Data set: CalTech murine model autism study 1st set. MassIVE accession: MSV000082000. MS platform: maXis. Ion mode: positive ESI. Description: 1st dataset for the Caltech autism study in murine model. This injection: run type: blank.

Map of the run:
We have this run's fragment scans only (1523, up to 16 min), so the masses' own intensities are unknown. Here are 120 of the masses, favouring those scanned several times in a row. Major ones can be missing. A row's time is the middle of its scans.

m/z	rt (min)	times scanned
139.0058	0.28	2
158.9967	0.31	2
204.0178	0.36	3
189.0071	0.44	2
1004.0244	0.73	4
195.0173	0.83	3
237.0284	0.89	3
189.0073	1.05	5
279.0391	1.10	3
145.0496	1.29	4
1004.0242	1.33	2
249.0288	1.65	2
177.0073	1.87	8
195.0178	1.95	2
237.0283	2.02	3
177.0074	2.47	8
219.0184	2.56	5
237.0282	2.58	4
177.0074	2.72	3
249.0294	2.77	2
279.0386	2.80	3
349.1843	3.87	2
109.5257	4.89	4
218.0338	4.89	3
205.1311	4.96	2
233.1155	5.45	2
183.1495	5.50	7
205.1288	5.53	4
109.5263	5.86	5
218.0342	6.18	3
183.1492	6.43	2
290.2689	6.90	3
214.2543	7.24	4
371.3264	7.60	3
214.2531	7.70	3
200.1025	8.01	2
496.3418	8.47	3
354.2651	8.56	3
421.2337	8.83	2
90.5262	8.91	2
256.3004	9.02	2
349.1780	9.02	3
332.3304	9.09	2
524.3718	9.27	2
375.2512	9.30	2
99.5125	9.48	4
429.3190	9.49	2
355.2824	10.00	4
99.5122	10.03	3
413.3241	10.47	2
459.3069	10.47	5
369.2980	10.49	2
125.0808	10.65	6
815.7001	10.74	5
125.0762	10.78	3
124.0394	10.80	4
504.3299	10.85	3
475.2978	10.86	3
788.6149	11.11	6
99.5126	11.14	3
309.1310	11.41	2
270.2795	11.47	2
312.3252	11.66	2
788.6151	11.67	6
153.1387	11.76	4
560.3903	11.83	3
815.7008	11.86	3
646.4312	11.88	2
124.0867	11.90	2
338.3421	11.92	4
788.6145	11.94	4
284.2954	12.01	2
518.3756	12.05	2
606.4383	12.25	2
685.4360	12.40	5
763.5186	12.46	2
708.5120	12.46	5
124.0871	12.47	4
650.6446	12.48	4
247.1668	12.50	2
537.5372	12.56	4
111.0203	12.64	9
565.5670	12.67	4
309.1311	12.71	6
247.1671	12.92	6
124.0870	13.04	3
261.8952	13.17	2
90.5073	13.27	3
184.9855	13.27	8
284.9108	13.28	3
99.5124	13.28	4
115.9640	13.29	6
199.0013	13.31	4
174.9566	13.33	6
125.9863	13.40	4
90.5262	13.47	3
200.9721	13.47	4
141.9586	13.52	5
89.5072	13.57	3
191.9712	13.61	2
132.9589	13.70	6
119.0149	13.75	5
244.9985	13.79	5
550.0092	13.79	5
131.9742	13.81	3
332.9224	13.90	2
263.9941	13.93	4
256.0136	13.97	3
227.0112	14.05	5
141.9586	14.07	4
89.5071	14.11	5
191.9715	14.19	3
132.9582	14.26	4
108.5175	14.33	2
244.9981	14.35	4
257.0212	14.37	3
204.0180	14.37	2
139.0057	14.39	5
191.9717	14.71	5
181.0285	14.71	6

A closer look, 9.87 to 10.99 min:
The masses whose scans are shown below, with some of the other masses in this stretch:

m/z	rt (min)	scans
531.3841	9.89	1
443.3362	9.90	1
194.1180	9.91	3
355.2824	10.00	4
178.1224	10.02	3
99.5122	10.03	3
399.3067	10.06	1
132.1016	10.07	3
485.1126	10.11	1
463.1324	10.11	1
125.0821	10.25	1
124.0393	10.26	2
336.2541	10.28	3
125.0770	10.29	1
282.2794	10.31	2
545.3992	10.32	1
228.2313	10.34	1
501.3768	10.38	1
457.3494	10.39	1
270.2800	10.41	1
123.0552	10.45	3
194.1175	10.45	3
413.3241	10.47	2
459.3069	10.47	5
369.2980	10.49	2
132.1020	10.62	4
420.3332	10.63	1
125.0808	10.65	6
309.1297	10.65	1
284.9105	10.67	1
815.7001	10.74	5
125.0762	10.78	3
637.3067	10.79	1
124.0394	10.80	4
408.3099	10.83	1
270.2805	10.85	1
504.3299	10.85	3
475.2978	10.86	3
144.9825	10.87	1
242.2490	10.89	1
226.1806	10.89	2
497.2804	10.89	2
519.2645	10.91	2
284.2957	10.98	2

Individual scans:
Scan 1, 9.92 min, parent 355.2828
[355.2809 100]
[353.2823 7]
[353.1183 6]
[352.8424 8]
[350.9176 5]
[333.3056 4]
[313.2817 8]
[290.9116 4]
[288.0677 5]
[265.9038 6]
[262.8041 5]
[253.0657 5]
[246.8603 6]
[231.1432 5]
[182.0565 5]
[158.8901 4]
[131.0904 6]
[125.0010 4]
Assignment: Composition C21H39O4+; not identified further. A better scan would help confirm this.

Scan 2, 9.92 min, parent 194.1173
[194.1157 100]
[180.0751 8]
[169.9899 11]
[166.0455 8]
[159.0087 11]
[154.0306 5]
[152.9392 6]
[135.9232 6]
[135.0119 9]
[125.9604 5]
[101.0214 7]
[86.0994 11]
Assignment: Composition C11H16NO2+; not identified further. A better scan would help confirm this.

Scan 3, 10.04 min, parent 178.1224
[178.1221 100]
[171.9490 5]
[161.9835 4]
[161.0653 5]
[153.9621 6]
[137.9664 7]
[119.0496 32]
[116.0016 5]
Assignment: Best ion formula, uncertain: C11H16NO+.

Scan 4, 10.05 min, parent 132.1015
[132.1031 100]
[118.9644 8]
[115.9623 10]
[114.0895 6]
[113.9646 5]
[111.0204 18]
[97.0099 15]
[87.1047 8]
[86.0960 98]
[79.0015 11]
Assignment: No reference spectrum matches. Ranked ion formulas (unconfirmed): C6H14NO2+, score 0.73. The first would be C6H13NO2 as [M+H]+. Losses from the precursor: CH2O2 to 86.0960.

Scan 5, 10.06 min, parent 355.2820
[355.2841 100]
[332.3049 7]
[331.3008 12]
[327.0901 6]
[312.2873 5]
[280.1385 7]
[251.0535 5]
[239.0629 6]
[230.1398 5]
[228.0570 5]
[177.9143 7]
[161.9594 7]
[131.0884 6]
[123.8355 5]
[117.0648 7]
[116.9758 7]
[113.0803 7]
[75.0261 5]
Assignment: Best ion formula, uncertain: C21H39O4+. A better scan would help confirm this.

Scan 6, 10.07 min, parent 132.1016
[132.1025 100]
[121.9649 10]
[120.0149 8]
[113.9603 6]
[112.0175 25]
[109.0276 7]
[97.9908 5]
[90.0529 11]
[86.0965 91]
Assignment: Likely formula C6H13NO2 ([M+H]+, ion C6H14NO2+). A better scan would help confirm this. Estimated probability 0.93.
Assigned peaks:
  132.1025: C6H14NO2+ (precursor)
  86.0965: C5H12N+ (loss of CH2O2)
Ranked candidates for C6H13NO2 [M+H]+:
  Leucine, CC(C)CC(N)C(=O)O 0.45
  Isoleucine, CCC(C)C(N)C(=O)O 0.09
  none of these 0.46

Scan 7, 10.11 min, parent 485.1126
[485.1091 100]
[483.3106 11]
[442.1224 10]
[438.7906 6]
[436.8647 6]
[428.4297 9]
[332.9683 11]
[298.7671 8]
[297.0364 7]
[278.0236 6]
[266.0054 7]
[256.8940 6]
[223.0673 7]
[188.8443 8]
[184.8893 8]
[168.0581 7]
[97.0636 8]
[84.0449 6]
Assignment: Best ion formula, uncertain: C23H21F3N2NaO3S+. This ion alone may not settle the call.

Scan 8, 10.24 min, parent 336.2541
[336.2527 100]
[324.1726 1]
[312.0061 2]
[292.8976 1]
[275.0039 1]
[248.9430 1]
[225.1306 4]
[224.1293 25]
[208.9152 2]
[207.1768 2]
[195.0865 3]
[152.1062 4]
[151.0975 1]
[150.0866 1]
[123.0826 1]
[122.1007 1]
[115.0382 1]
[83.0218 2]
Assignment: Likely formula C20H33NO3 ([M+H]+, ion C20H34NO3+).

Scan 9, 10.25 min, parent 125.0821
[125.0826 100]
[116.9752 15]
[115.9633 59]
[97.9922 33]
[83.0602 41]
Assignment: Best ion formula, uncertain: C5H9N4+.

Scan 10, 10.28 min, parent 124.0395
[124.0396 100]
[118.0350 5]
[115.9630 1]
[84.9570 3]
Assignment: Best ion formula, uncertain: C6H6NO2+. A better scan would help confirm this.

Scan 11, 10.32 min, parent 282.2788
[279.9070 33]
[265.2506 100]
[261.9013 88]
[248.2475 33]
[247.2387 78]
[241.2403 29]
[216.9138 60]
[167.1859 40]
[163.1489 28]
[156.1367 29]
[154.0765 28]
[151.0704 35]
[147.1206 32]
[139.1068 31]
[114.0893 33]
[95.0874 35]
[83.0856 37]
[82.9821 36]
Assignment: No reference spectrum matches. No formula scored well. Losses from the precursor: NH3 to 265.2506.

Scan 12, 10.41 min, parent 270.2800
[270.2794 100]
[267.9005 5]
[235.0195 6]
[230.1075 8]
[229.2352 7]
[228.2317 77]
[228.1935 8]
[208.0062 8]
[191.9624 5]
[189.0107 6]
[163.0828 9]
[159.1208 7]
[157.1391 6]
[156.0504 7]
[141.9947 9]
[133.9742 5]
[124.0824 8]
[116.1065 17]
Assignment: Likely formula C17H35NO ([M+H]+, ion C17H36NO+). Estimated probability 0.74.
Assigned peaks:
  270.2794: C17H36NO+ (precursor)
  228.2317: C14H30NO+ (loss of C3H6)
  116.1065: C6H14NO+

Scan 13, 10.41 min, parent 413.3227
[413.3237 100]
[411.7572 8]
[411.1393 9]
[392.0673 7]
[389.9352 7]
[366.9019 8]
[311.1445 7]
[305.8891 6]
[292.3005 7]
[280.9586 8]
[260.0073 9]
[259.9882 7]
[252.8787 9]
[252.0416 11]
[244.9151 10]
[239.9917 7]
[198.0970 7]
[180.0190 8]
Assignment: Best ion formula, uncertain: C22H46NaO5+. This ion alone may not settle the call.

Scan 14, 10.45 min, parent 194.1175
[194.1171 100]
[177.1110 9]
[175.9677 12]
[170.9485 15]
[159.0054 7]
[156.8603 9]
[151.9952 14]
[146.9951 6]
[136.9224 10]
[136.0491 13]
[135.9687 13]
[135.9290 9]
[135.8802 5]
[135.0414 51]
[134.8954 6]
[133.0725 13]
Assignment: Best ion formula, uncertain: C11H16NO2+. A better scan would help confirm this. Some main peaks are unassigned, so the spectrum may be mixed.

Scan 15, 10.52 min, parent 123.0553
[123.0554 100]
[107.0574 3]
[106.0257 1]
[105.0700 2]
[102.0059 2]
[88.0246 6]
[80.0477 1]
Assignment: Best ion formula, uncertain: C6H7N2O+.

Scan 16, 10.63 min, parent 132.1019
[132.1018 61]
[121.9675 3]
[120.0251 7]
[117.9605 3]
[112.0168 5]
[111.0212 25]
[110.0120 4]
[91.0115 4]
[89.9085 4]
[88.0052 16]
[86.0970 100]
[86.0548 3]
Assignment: Tentatively Leucine, CC(C)CC(N)C(=O)O or a related isomer (C6H13NO2, [M+H]+). Estimated probability 0.57. Class: Carboxylic acids and derivatives. A better scan would help confirm this.
Assigned peaks:
  132.1018: C6H14NO2+ (precursor)
  86.0970: C5H12N+ (loss of CH2O2)

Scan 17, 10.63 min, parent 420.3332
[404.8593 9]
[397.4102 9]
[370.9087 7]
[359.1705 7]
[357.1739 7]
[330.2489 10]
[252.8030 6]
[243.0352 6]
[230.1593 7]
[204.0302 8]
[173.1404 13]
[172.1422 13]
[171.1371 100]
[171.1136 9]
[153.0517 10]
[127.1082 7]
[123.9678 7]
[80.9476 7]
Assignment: [M+NH4]+ of C22H42O6; probably Triethylene glycol bis(2-ethylhexanoate), CCCCC(CC)C(=O)OCCOCCOCCOC(=O)C(CC)CCCC or a near isomer. A better scan would help confirm this. Estimated probability 0.70.
Assigned peaks:
  171.1371: C10H19O2+
Ranked candidates for C22H42O6 [M+NH4]+:
  Triethylene glycol bis(2-ethylhexanoate), CCCCC(CC)C(=O)OCCOCCOCCOC(=O)C(CC)CCCC 0.33
  2-[2-(2-octanoyloxyethoxy)ethoxy]ethyl octanoate, CCCCCCCC(=O)OCCOCCOCCOC(=O)CCCCCCC 0.03
  none of these 0.64

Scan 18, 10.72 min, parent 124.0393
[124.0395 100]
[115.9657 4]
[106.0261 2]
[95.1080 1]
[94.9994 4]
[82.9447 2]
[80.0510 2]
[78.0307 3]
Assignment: Likely formula C6H5NO2 ([M+H]+, ion C6H6NO2+).

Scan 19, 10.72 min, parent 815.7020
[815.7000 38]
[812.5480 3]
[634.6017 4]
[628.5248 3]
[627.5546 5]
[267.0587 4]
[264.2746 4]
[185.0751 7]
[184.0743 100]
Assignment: Fragments are those of a sphingomyelin. Mass fits SM 42:1;O2, C47H95N2O6P, as [M+H]+.

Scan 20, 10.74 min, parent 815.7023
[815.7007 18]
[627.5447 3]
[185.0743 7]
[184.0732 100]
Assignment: Lipid: SM 42:1;O2 (C47H95N2O6P, [M+H]+).
Assigned peaks:
  815.7007: C47H96N2O6P+ (precursor)
  184.0732: C5H15NO4P+

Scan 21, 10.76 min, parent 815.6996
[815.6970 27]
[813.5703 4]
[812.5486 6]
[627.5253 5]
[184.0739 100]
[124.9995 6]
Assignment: SM 42:1;O2, C47H95N2O6P, [M+H]+; sphingomyelin by its class-specific fragments.
Assigned peaks:
  815.6970: C47H96N2O6P+ (precursor)
  124.9995: C2H6O4P+

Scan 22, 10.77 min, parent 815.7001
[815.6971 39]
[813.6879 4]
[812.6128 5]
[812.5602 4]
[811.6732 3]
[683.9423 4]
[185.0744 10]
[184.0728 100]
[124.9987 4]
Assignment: sphingomyelin; SM 42:1;O2; C47H95N2O6P; [M+H]+.
Assigned peaks:
  815.6971: C47H96N2O6P+ (precursor)
  184.0728: C5H15NO4P+

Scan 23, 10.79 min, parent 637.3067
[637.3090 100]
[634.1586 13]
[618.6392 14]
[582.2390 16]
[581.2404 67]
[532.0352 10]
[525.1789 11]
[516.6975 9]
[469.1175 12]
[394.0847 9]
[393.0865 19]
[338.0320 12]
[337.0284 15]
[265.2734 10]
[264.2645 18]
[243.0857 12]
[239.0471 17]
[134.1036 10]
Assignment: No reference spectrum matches. No formula scored well. Losses from the precursor: C4H8 to 581.2404.

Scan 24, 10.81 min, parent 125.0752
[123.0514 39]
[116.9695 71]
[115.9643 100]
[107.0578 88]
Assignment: Reads as inorganic or metal-containing ion. A better scan would help confirm this. Estimated probability 0.66.

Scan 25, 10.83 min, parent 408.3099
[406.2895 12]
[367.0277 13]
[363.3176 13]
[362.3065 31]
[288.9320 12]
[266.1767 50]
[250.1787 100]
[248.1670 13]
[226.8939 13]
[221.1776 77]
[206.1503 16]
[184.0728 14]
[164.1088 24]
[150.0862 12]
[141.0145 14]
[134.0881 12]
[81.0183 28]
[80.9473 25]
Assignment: Best ion formula, uncertain: C24H42NO4+. Estimated probability 0.88.
Assigned peaks:
  362.3065: C23H40NO2+ (loss of CH2O2)
  250.1787: C15H24NO2+
  221.1776: C14H23NO+•

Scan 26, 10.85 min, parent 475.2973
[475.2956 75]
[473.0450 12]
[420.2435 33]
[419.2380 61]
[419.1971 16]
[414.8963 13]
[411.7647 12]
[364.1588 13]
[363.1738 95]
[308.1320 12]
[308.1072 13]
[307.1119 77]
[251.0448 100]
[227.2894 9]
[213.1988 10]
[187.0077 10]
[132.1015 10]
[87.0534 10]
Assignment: Best ion formula, uncertain: C28H44O4P+.

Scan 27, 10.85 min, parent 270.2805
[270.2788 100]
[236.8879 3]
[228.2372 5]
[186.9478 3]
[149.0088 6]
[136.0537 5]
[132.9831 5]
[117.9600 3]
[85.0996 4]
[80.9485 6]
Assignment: Best ion formula, uncertain: C17H36NO+. A better scan would help confirm this.

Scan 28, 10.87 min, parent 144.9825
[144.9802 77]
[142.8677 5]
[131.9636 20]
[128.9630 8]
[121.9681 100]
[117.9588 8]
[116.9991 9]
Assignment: Reads as inorganic or metal-containing ion. Estimated probability 0.80.

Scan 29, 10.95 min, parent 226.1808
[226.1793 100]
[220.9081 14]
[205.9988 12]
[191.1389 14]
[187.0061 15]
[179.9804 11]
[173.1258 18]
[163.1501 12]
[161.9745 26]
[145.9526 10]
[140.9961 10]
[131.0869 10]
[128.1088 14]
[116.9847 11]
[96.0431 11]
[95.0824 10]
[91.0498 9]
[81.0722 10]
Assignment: Composition C13H24NO2+; not identified further. A better scan would help confirm this. Some main peaks are unassigned, so the spectrum may be mixed.

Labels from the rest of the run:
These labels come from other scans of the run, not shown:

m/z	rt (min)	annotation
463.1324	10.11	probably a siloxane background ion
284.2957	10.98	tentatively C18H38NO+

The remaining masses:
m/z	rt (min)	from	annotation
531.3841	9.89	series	probably an ethoxylated polymer, in a series 44.026 Da apart in neutral mass
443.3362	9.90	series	probably an ethoxylated polymer, in a series 44.026 Da apart in neutral mass
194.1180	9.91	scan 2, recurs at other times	probably C11H16NO2+ (perhaps background, or a peak's tail)
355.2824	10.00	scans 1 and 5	probably C21H39O4+, in a PEG-type series, so probably a contaminant
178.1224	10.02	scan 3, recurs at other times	tentatively C11H16NO+ (perhaps background, or a peak's tail)
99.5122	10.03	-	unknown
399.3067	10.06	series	probably an ethoxylated polymer, in a series 44.026 Da apart in neutral mass
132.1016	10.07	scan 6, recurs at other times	probably C6H13NO2 [M+H]+ (perhaps background, or a peak's tail)
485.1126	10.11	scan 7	tentatively C23H21F3N2NaO3S+
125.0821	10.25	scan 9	tentatively C5H9N4+
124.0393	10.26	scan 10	tentatively C6H6NO2+
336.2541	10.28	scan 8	probably C20H33NO3 [M+H]+
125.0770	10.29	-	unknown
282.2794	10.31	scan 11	unknown
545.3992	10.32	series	probably an ethoxylated polymer, in a series 44.026 Da apart in neutral mass
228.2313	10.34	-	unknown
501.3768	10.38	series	probably an ethoxylated polymer, in a series 44.026 Da apart in neutral mass
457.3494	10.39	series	probably an ethoxylated polymer, in a series 44.026 Da apart in neutral mass
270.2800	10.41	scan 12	probably C17H35NO [M+H]+
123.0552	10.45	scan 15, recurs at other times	tentatively C6H7N2O+ (perhaps background, or a peak's tail)
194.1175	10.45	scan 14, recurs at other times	tentatively C11H16NO2+ (the spectrum may be mixed) (perhaps background, or a peak's tail)
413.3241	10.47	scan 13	tentatively C22H46NaO5+, in a PEG-type series, so probably a contaminant
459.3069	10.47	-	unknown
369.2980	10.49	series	probably an ethoxylated polymer, in a series 44.026 Da apart in neutral mass
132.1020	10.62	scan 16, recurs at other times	tentatively Leucine or an isomer, C6H13NO2 [M+H]+ (perhaps background, or a peak's tail)
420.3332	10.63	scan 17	likely Triethylene glycol bis(2-ethylhexanoate) or an isomer, C22H42O6 [M+NH4]+, usually a lab contaminant
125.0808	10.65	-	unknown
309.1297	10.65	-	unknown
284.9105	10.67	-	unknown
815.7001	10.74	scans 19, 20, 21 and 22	SM 42:1;O2, C47H95N2O6P [M+H]+
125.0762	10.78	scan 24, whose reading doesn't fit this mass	unknown
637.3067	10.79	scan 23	unknown
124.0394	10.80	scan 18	probably C6H5NO2 [M+H]+
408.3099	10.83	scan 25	tentatively C24H42NO4+
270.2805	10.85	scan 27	tentatively C17H36NO+
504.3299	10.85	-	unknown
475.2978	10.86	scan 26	tentatively C28H44O4P+
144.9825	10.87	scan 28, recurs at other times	probably an inorganic or metal-containing ion (perhaps background, or a peak's tail)
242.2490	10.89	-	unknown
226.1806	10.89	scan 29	probably C13H24NO2+ (the spectrum may be mixed)
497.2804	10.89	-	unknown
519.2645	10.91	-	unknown